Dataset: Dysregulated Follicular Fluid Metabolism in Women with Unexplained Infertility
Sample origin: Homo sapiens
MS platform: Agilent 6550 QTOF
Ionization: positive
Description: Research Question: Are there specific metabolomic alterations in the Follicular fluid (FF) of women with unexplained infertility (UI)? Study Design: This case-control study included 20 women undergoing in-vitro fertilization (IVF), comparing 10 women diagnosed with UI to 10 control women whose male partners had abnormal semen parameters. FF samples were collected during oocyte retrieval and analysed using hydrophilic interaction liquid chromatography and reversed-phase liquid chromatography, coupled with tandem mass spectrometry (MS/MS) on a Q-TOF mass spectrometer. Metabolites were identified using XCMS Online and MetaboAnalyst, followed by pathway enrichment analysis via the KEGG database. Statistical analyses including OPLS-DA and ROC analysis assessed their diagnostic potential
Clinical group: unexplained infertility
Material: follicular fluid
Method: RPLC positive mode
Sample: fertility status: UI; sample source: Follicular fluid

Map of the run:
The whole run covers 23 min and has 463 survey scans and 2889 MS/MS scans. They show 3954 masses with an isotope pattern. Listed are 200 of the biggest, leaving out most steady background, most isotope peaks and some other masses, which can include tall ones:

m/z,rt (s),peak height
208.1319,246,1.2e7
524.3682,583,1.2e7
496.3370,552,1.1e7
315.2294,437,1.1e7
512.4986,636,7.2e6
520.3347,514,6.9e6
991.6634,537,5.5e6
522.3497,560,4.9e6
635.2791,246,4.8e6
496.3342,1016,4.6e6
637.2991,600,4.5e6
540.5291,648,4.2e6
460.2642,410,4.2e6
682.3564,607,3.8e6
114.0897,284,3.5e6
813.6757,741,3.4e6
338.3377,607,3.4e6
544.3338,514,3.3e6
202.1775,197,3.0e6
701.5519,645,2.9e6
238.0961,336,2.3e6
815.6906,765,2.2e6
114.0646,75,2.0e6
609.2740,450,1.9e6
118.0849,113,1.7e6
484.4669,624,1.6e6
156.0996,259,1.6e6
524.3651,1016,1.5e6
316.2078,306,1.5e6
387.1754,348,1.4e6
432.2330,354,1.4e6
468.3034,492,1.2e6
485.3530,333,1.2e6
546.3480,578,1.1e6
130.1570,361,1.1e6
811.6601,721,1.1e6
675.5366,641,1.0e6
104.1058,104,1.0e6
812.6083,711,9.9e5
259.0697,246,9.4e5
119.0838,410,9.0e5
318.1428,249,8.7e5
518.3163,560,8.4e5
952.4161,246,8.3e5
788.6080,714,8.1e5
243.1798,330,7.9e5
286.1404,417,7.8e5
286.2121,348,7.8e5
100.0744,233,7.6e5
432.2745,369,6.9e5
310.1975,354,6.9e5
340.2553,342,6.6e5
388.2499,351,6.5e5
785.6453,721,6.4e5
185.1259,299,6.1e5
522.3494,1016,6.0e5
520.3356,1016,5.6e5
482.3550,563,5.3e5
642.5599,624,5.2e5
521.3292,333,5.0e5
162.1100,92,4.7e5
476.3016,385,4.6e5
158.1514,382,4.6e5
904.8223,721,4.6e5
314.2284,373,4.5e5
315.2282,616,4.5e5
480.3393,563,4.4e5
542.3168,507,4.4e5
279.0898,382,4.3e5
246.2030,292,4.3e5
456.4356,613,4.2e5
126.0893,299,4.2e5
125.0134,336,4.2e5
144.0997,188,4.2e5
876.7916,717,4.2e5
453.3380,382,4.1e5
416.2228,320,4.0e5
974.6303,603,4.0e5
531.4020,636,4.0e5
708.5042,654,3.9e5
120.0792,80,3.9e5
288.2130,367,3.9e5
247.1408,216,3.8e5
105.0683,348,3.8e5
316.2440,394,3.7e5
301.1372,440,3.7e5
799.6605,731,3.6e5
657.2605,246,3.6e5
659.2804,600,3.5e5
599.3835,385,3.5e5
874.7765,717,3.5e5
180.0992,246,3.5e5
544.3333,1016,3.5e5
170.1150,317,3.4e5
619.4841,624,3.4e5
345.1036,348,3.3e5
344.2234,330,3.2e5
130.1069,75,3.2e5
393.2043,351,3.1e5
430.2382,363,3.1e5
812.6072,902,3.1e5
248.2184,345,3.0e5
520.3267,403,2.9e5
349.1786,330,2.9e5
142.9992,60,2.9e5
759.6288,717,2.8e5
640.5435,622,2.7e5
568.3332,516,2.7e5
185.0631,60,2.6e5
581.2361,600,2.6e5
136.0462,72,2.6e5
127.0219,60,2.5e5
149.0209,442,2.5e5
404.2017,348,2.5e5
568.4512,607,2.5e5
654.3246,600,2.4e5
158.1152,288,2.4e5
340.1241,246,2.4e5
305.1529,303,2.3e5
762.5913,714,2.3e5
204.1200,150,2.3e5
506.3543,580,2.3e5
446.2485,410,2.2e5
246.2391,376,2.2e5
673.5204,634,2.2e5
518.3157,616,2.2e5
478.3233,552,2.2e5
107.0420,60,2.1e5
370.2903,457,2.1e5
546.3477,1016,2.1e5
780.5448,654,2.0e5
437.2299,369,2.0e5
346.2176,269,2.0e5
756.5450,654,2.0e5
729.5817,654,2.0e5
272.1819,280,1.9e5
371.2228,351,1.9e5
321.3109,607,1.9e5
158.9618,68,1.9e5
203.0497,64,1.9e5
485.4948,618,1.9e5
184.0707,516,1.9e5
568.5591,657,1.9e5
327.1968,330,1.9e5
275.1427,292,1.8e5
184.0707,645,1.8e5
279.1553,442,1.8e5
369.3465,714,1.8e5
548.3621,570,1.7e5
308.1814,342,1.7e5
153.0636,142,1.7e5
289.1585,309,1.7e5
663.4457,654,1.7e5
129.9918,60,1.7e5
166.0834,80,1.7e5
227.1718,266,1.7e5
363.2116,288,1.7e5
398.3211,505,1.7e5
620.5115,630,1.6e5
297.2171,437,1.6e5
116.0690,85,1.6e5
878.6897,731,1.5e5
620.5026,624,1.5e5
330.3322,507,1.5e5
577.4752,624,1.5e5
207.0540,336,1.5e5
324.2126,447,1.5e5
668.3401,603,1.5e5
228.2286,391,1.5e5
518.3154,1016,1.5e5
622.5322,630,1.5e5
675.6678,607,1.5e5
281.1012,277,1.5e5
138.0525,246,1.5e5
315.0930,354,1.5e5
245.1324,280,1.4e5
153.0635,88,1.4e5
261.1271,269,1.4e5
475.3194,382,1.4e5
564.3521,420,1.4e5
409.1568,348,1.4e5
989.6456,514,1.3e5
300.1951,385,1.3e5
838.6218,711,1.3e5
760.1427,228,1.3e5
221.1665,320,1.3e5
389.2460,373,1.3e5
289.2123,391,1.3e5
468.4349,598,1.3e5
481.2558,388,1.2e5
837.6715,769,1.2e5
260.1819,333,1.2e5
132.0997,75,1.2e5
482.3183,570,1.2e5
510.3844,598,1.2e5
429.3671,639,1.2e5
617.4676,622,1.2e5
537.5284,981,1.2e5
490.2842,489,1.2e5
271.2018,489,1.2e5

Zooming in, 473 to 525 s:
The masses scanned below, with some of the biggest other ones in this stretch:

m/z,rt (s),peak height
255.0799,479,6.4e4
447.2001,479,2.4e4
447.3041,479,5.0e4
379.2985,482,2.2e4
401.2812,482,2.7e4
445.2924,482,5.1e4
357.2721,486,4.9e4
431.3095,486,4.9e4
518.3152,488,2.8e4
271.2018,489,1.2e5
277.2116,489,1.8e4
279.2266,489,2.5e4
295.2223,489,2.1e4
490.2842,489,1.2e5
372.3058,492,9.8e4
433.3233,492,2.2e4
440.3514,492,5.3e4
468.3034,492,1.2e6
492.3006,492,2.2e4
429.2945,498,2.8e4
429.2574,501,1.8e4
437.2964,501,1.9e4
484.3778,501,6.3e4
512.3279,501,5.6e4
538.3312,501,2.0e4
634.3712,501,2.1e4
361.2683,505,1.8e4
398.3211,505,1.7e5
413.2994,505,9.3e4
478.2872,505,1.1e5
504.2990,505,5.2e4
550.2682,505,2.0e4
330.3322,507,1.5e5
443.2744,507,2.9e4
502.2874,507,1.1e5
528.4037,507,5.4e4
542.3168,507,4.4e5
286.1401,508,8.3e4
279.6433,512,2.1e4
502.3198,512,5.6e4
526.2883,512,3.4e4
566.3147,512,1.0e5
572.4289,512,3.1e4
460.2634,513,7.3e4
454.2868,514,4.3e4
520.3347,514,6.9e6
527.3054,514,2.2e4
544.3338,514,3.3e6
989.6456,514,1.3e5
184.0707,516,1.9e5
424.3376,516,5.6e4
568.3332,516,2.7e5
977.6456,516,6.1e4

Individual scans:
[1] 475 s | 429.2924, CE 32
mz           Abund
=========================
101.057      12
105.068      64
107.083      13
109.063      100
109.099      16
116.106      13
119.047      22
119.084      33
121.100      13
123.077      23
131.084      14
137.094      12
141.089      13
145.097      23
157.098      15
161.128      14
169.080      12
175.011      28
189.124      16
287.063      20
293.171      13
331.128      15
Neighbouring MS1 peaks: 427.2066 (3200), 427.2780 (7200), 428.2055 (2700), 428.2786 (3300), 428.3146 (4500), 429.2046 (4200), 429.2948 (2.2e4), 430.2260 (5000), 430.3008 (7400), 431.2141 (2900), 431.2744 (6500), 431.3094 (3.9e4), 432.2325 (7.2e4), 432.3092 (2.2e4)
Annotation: Fragments with one fitting formula: 131.084 C10H11+, 121.100 C9H13+, 119.084 C9H11+.

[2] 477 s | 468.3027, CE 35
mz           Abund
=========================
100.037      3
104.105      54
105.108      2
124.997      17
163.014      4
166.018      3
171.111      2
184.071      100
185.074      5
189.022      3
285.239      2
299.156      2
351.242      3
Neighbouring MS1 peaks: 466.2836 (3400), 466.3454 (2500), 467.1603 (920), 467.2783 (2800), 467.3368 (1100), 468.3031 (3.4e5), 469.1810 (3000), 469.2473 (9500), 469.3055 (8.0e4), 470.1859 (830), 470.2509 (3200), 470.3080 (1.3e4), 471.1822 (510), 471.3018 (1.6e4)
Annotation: lysophosphatidylcholine; LPC 14:0; C22H46NO7P; [M+H]+.
Assigned peaks: 184.071 C5H15NO4P+

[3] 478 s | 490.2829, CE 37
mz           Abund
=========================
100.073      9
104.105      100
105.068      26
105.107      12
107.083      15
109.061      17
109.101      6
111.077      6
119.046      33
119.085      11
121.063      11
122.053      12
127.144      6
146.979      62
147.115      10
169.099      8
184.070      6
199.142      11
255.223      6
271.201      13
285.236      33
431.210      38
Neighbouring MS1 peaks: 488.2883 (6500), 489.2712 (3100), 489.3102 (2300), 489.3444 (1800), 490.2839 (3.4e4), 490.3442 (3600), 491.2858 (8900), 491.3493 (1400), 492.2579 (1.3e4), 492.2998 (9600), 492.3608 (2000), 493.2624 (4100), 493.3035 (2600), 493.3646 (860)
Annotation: Elutes with scan 2, and together they fit one molecule, C22H46NO7P, as [M+H]+ there and [M+Na]+ here. Going by this scan only: Neutral losses: C3H9N to 431.210. Fragments with one fitting formula: 119.085 C9H11+, 109.101 C8H13+, 104.105 C5H14NO+. Possible markers: 104.105 (choline).

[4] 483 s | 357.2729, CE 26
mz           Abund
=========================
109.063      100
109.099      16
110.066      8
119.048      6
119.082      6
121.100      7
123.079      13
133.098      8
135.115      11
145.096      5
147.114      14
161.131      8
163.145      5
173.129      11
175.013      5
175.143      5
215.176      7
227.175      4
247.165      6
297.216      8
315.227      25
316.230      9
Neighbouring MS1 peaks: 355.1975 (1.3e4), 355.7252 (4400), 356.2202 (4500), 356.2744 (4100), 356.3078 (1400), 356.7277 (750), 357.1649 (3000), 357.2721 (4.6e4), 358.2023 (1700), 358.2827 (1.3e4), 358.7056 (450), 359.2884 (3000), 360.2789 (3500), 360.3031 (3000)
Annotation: Tentative formulas, best first: C19H37N2O4+ 0.23. Neutral losses: C3H6 to 315.227. Fragments with one fitting formula: 161.131 C12H17+, 121.100 C9H13+.

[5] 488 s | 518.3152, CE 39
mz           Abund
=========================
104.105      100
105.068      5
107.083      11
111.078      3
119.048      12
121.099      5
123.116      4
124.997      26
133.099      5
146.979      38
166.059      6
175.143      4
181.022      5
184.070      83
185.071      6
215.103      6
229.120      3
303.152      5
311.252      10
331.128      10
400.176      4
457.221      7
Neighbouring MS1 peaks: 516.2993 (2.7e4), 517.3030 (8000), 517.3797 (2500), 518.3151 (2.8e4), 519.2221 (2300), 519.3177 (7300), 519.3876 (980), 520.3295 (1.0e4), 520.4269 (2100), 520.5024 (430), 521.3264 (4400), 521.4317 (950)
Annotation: Fragments with one fitting formula: 121.099 C9H13+, 104.105 C5H14NO+. Possible markers: 104.105 (choline).

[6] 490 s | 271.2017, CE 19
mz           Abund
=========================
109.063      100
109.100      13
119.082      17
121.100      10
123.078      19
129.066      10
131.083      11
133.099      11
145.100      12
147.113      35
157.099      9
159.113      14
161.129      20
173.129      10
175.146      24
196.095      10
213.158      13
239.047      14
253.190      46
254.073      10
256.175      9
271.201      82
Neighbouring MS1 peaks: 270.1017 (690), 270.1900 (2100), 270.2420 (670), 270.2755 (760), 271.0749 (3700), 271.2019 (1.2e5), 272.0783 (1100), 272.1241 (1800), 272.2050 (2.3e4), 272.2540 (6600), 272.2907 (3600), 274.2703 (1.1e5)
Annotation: Neutral losses: H2O to 253.190. Fragments with one fitting formula: 121.100 C9H13+, 109.100 C8H13+.

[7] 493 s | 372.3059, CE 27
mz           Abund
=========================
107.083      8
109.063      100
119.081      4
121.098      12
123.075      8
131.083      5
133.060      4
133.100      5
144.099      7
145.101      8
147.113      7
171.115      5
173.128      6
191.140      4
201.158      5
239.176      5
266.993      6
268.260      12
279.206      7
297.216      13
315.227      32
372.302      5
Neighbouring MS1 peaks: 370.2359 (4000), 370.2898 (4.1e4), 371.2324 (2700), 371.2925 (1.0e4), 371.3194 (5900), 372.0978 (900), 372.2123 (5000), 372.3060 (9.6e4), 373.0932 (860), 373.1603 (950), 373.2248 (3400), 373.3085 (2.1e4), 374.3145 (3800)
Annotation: Best ion formula, uncertain: C21H42NO4+. This scan alone may not settle the call. Much of the strong signal is not assigned to this ion.

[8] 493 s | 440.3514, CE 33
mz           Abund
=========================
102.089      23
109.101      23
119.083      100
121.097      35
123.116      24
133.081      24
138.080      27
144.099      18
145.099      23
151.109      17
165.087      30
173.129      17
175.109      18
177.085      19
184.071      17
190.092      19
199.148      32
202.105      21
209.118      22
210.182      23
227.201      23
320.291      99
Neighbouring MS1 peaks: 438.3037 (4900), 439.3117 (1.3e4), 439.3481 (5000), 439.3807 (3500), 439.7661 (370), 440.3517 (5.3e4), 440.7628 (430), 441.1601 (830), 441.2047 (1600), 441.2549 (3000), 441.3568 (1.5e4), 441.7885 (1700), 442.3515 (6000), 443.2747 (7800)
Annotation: Best ion formula, uncertain: C29H46NO2+. This scan alone may not settle the call. Much of the strong signal is not assigned to this ion.

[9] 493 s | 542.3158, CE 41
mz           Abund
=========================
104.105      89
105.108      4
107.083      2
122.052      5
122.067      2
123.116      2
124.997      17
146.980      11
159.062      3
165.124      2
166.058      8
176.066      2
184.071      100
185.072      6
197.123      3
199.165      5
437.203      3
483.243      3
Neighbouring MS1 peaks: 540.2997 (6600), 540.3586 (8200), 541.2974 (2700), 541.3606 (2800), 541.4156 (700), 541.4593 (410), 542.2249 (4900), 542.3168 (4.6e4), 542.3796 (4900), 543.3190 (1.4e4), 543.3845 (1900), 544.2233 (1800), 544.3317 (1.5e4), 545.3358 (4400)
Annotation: Best ion formula, uncertain: C26H50NNaO7P+. Estimated probability 0.89. Likely class: Glycerophospholipids. This scan alone may not settle the call.
Assigned peaks: 146.980 C2H5NaO4P+; 104.105 C5H14NO+

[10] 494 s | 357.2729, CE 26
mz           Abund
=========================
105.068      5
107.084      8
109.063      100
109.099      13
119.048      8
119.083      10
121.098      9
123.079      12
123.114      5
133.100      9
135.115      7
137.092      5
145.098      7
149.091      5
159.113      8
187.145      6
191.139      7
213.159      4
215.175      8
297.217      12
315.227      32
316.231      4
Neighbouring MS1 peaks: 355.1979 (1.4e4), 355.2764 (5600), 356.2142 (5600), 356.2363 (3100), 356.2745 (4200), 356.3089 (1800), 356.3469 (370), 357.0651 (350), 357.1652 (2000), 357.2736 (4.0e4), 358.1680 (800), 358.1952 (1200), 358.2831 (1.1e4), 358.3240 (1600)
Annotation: Tentative formulas, best first: C19H37N2O4+ 0.30. Neutral losses: C3H6 to 315.227. Fragments with one fitting formula: 135.115 C10H15+, 133.100 C10H13+, 107.084 C8H11+.

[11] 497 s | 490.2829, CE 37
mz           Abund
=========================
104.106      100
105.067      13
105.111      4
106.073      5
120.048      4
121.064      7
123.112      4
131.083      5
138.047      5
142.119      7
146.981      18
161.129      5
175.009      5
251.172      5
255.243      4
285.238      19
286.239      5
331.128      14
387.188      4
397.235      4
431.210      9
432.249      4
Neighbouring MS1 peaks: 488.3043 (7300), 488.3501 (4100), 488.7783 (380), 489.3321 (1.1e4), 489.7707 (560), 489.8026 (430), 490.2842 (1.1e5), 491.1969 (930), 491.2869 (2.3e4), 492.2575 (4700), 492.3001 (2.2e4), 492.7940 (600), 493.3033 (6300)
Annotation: This mass peaks at the same time as that of scan 2, and the two masses fit one molecule, C22H46NO7P, as [M+H]+ there and [M+Na]+ here. Without that clue: Fragments with one fitting formula: 121.064 C8H9O+, 104.106 C5H14NO+. Possible markers: 104.106 (choline).

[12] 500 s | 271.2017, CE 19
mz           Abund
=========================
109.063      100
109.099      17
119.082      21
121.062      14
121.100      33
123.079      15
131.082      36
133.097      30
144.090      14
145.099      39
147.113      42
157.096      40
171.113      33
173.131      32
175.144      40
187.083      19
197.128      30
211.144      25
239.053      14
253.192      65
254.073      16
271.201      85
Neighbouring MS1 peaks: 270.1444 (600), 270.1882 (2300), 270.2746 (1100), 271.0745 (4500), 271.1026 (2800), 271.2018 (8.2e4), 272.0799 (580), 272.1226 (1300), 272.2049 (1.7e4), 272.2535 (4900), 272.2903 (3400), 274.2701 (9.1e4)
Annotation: Neutral losses: H2O to 253.192. Fragments with one fitting formula: 121.100 C9H13+, 109.099 C8H13+.

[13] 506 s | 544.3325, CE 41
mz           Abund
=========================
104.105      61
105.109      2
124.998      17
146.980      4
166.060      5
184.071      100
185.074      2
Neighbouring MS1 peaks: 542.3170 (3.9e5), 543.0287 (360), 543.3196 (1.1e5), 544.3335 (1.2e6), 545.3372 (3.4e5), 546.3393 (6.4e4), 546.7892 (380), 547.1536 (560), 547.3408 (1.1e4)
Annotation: Probably LPC 20:4, C28H50NO7P, as [M+H]+. Estimated probability 0.89.
Assigned peaks: 184.071 C5H15NO4P+; 124.998 C2H6O4P+; 104.105 C5H14NO+

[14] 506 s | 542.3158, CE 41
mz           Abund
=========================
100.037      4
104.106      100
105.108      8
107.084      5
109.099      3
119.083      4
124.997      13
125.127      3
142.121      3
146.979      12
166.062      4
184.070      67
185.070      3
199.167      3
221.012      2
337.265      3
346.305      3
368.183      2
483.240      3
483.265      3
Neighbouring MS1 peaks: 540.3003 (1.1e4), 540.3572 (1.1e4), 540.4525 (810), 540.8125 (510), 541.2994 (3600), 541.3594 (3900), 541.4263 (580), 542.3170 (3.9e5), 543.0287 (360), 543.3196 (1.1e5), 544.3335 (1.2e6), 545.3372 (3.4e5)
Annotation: Probably LPC 18:2, C26H50NO7P, as [M+Na]+. This scan alone may not settle the call. Estimated probability 0.75.
Assigned peaks: 107.084 C8H11+; 104.106 C5H14NO+

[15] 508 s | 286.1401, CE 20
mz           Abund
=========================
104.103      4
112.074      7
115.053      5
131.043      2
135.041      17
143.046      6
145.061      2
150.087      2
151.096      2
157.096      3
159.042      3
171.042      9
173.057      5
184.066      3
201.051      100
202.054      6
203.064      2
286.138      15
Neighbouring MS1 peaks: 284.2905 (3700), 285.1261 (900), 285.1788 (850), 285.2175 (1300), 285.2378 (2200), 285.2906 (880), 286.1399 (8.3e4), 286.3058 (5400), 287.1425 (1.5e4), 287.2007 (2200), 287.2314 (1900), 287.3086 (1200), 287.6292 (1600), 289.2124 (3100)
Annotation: Best ion formula, uncertain: C17H20NO3+. This scan alone may not settle the call. Much of the strong signal is not assigned to this ion.

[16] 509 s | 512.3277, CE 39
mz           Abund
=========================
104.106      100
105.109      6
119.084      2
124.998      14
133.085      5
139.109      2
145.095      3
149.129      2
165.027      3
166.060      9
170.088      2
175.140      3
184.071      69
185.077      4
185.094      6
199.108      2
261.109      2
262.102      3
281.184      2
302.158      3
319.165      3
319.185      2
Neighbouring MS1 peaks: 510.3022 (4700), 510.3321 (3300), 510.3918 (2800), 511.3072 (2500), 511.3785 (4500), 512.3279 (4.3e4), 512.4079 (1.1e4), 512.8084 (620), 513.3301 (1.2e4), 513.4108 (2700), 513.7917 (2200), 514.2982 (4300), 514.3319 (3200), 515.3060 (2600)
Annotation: Tentatively the lipid LPC 16:0;O (C24H50NO8P, [M+H]+). Estimated probability 0.93.
Assigned peaks: 185.094 C13H13O+; 184.071 C5H15NO4P+; 133.085 C6H13O3+; 124.998 C2H6O4P+; 104.106 C5H14NO+

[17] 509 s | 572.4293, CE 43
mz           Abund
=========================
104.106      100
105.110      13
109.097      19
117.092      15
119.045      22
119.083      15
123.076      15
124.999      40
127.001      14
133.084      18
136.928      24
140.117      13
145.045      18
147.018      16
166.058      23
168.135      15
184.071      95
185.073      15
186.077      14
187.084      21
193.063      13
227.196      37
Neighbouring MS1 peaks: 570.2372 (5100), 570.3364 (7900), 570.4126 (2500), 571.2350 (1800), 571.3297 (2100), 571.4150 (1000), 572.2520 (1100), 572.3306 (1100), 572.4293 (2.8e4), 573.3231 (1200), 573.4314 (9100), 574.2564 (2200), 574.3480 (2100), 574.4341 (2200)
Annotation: Fragments with one fitting formula: 140.117 C7H14N3+, 104.106 C5H14NO+. Possible markers: 104.106 (choline).

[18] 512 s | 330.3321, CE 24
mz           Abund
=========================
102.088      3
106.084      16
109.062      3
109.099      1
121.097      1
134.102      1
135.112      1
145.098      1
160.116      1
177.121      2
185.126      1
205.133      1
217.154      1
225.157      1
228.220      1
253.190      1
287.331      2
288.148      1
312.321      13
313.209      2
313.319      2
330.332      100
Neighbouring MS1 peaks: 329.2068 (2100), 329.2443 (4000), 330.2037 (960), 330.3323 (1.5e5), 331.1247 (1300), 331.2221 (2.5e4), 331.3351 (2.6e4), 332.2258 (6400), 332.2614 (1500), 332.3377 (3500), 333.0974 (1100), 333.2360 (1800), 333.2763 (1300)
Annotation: Best ion formula, uncertain: C20H44NO2+. This scan alone may not settle the call.

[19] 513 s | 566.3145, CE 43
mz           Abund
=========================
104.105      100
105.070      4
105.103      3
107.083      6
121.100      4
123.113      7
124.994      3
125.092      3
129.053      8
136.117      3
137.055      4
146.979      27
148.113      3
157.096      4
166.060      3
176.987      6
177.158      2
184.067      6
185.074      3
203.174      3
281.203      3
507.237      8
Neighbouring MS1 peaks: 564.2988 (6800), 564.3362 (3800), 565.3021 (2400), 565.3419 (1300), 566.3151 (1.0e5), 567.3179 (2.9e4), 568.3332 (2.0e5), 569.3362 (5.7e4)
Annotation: Comes out with scan 13, and the two masses fit one molecule, C28H50NO7P, as [M+H]+ there and [M+Na]+ here. So this ion is probably C28H50NNaO7P+.

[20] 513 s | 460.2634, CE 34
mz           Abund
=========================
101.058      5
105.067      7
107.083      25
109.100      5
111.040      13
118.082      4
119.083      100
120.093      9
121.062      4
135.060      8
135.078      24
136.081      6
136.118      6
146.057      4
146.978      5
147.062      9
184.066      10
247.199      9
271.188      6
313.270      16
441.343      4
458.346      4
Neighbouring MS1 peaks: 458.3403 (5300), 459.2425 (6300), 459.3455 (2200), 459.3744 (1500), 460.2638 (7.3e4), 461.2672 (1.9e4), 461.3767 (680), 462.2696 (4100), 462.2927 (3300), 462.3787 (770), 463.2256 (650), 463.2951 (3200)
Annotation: Best ion formula, uncertain: C26H38NO6+. This scan alone may not settle the call. Much of the strong signal is not assigned to this ion.

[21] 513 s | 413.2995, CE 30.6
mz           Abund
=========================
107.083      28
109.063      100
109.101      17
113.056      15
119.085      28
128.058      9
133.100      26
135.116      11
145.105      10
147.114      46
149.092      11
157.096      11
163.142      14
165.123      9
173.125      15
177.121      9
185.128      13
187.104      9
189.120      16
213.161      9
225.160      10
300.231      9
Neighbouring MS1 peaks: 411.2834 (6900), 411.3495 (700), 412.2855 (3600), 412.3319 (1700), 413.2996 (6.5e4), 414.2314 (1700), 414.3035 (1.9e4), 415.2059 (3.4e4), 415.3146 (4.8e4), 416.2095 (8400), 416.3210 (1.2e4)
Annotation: Best ion formula, uncertain: C27H41O3+. This scan alone may not settle the call.

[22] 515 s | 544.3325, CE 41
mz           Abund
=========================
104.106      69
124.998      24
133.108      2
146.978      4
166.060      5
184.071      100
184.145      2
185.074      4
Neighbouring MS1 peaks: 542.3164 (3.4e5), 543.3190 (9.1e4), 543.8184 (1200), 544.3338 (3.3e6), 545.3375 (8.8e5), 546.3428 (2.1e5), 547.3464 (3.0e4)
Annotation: Probably LPC 20:4, C28H50NO7P, as [M+H]+. Estimated probability 0.89.
Assigned peaks: 184.071 C5H15NO4P+; 124.998 C2H6O4P+; 104.106 C5H14NO+

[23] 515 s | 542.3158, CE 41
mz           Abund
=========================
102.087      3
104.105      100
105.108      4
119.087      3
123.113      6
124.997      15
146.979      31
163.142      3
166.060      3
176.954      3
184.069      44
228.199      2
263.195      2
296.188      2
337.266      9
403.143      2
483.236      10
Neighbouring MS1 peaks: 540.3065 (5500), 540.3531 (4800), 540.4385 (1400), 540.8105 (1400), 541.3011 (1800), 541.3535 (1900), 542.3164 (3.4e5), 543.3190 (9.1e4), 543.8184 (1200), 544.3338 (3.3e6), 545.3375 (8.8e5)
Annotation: Ion formula C26H50NNaO7P+; adduct and structure open. Another ion of the same compound would help confirm this. Much of the strong signal is not assigned to this ion.

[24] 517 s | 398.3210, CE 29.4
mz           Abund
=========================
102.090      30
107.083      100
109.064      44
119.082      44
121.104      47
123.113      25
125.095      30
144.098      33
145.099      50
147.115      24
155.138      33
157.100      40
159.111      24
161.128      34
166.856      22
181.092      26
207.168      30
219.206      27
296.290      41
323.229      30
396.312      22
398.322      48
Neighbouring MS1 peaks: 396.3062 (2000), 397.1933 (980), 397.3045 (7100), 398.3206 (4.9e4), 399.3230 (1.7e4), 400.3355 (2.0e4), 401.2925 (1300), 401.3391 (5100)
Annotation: Best ion formula, uncertain: C23H44NO4+. This scan alone may not settle the call. Much of the strong signal is not assigned to this ion.

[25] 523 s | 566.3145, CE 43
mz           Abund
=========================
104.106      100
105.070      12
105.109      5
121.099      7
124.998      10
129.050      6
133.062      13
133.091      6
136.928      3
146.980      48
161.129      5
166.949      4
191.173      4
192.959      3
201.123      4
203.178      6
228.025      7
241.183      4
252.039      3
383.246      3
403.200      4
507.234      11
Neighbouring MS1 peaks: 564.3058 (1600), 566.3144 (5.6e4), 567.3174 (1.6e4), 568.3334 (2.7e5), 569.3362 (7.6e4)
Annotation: This mass peaks at the same time as that of scan 13, and together they fit one molecule, C28H50NO7P, as [M+H]+ there and [M+Na]+ here. Tentatively the lipid LPC 20:4 (C28H50NO7P, [M+Na]+). Estimated probability 0.59.
Assigned peaks: 203.178 C15H23+; 166.949 C4HNaO4P+; 146.980 C2H5NaO4P+; 133.062 C7H10NaO+; 105.070 C8H9+; 104.106 C5H14NO+

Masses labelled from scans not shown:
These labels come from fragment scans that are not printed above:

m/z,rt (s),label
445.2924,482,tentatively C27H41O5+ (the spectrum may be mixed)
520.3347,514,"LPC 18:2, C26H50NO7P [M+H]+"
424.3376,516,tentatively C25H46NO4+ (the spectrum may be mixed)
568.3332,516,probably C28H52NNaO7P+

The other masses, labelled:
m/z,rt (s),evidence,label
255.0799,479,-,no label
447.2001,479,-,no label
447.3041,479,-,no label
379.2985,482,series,"likely an ethoxylated polymer, in a series 44.026 Da apart in neutral mass"
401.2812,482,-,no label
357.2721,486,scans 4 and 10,no label
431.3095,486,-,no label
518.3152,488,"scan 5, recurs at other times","no label (perhaps background, or a peak's tail)"
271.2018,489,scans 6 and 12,no label
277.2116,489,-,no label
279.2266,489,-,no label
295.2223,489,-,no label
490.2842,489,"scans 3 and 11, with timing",probably [M+Na]+ of the molecule that gives 468.3034 (LPC 14:0)
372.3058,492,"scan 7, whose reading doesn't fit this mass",no label
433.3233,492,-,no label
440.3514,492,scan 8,"tentatively C29H46NO2+ (the spectrum may be mixed), in a PEG-type series, so probably a contaminant"
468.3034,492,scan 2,"LPC 14:0, C22H46NO7P [M+H]+"
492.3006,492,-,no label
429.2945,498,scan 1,no label
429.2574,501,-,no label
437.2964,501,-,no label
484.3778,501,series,"likely an ethoxylated polymer, in a series 44.026 Da apart in neutral mass"
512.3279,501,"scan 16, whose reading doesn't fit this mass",no label
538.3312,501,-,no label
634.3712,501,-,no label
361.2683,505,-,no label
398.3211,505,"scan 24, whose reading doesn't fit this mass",no label
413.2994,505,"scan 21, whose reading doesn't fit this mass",no label
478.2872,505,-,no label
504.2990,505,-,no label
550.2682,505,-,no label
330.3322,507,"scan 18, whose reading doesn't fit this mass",no label
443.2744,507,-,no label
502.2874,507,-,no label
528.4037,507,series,"likely an ethoxylated polymer, in a series 44.026 Da apart in neutral mass"
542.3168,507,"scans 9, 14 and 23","likely LPC 18:2, C26H50NO7P [M+Na]+"
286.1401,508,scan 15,tentatively C17H20NO3+ (the spectrum may be mixed)
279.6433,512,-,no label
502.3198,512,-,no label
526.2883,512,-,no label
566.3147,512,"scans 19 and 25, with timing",probably [M+Na]+ of the molecule that gives 544.3338 (likely LPC 20:4)
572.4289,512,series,"likely an ethoxylated polymer, in a series 44.026 Da apart in neutral mass"
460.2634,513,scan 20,tentatively C26H38NO6+ (the spectrum may be mixed)
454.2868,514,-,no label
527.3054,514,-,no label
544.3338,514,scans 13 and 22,"likely LPC 20:4, C28H50NO7P [M+H]+"
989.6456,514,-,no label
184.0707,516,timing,probably an in-source fragment of the molecule that gives 544.3338 (likely LPC 20:4)
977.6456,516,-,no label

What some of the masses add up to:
- At 492 s, 2 masses probably come from one molecule, LPC 14:0 (C22H46NO7P): 468.3034 [M+H]+ and 490.2842 [M+Na]+.
- At 514 s, 3 masses probably come from one molecule, likely LPC 20:4 (C28H50NO7P): 544.3338 [M+H]+, 566.3147 [M+Na]+ and 184.0707 fragment.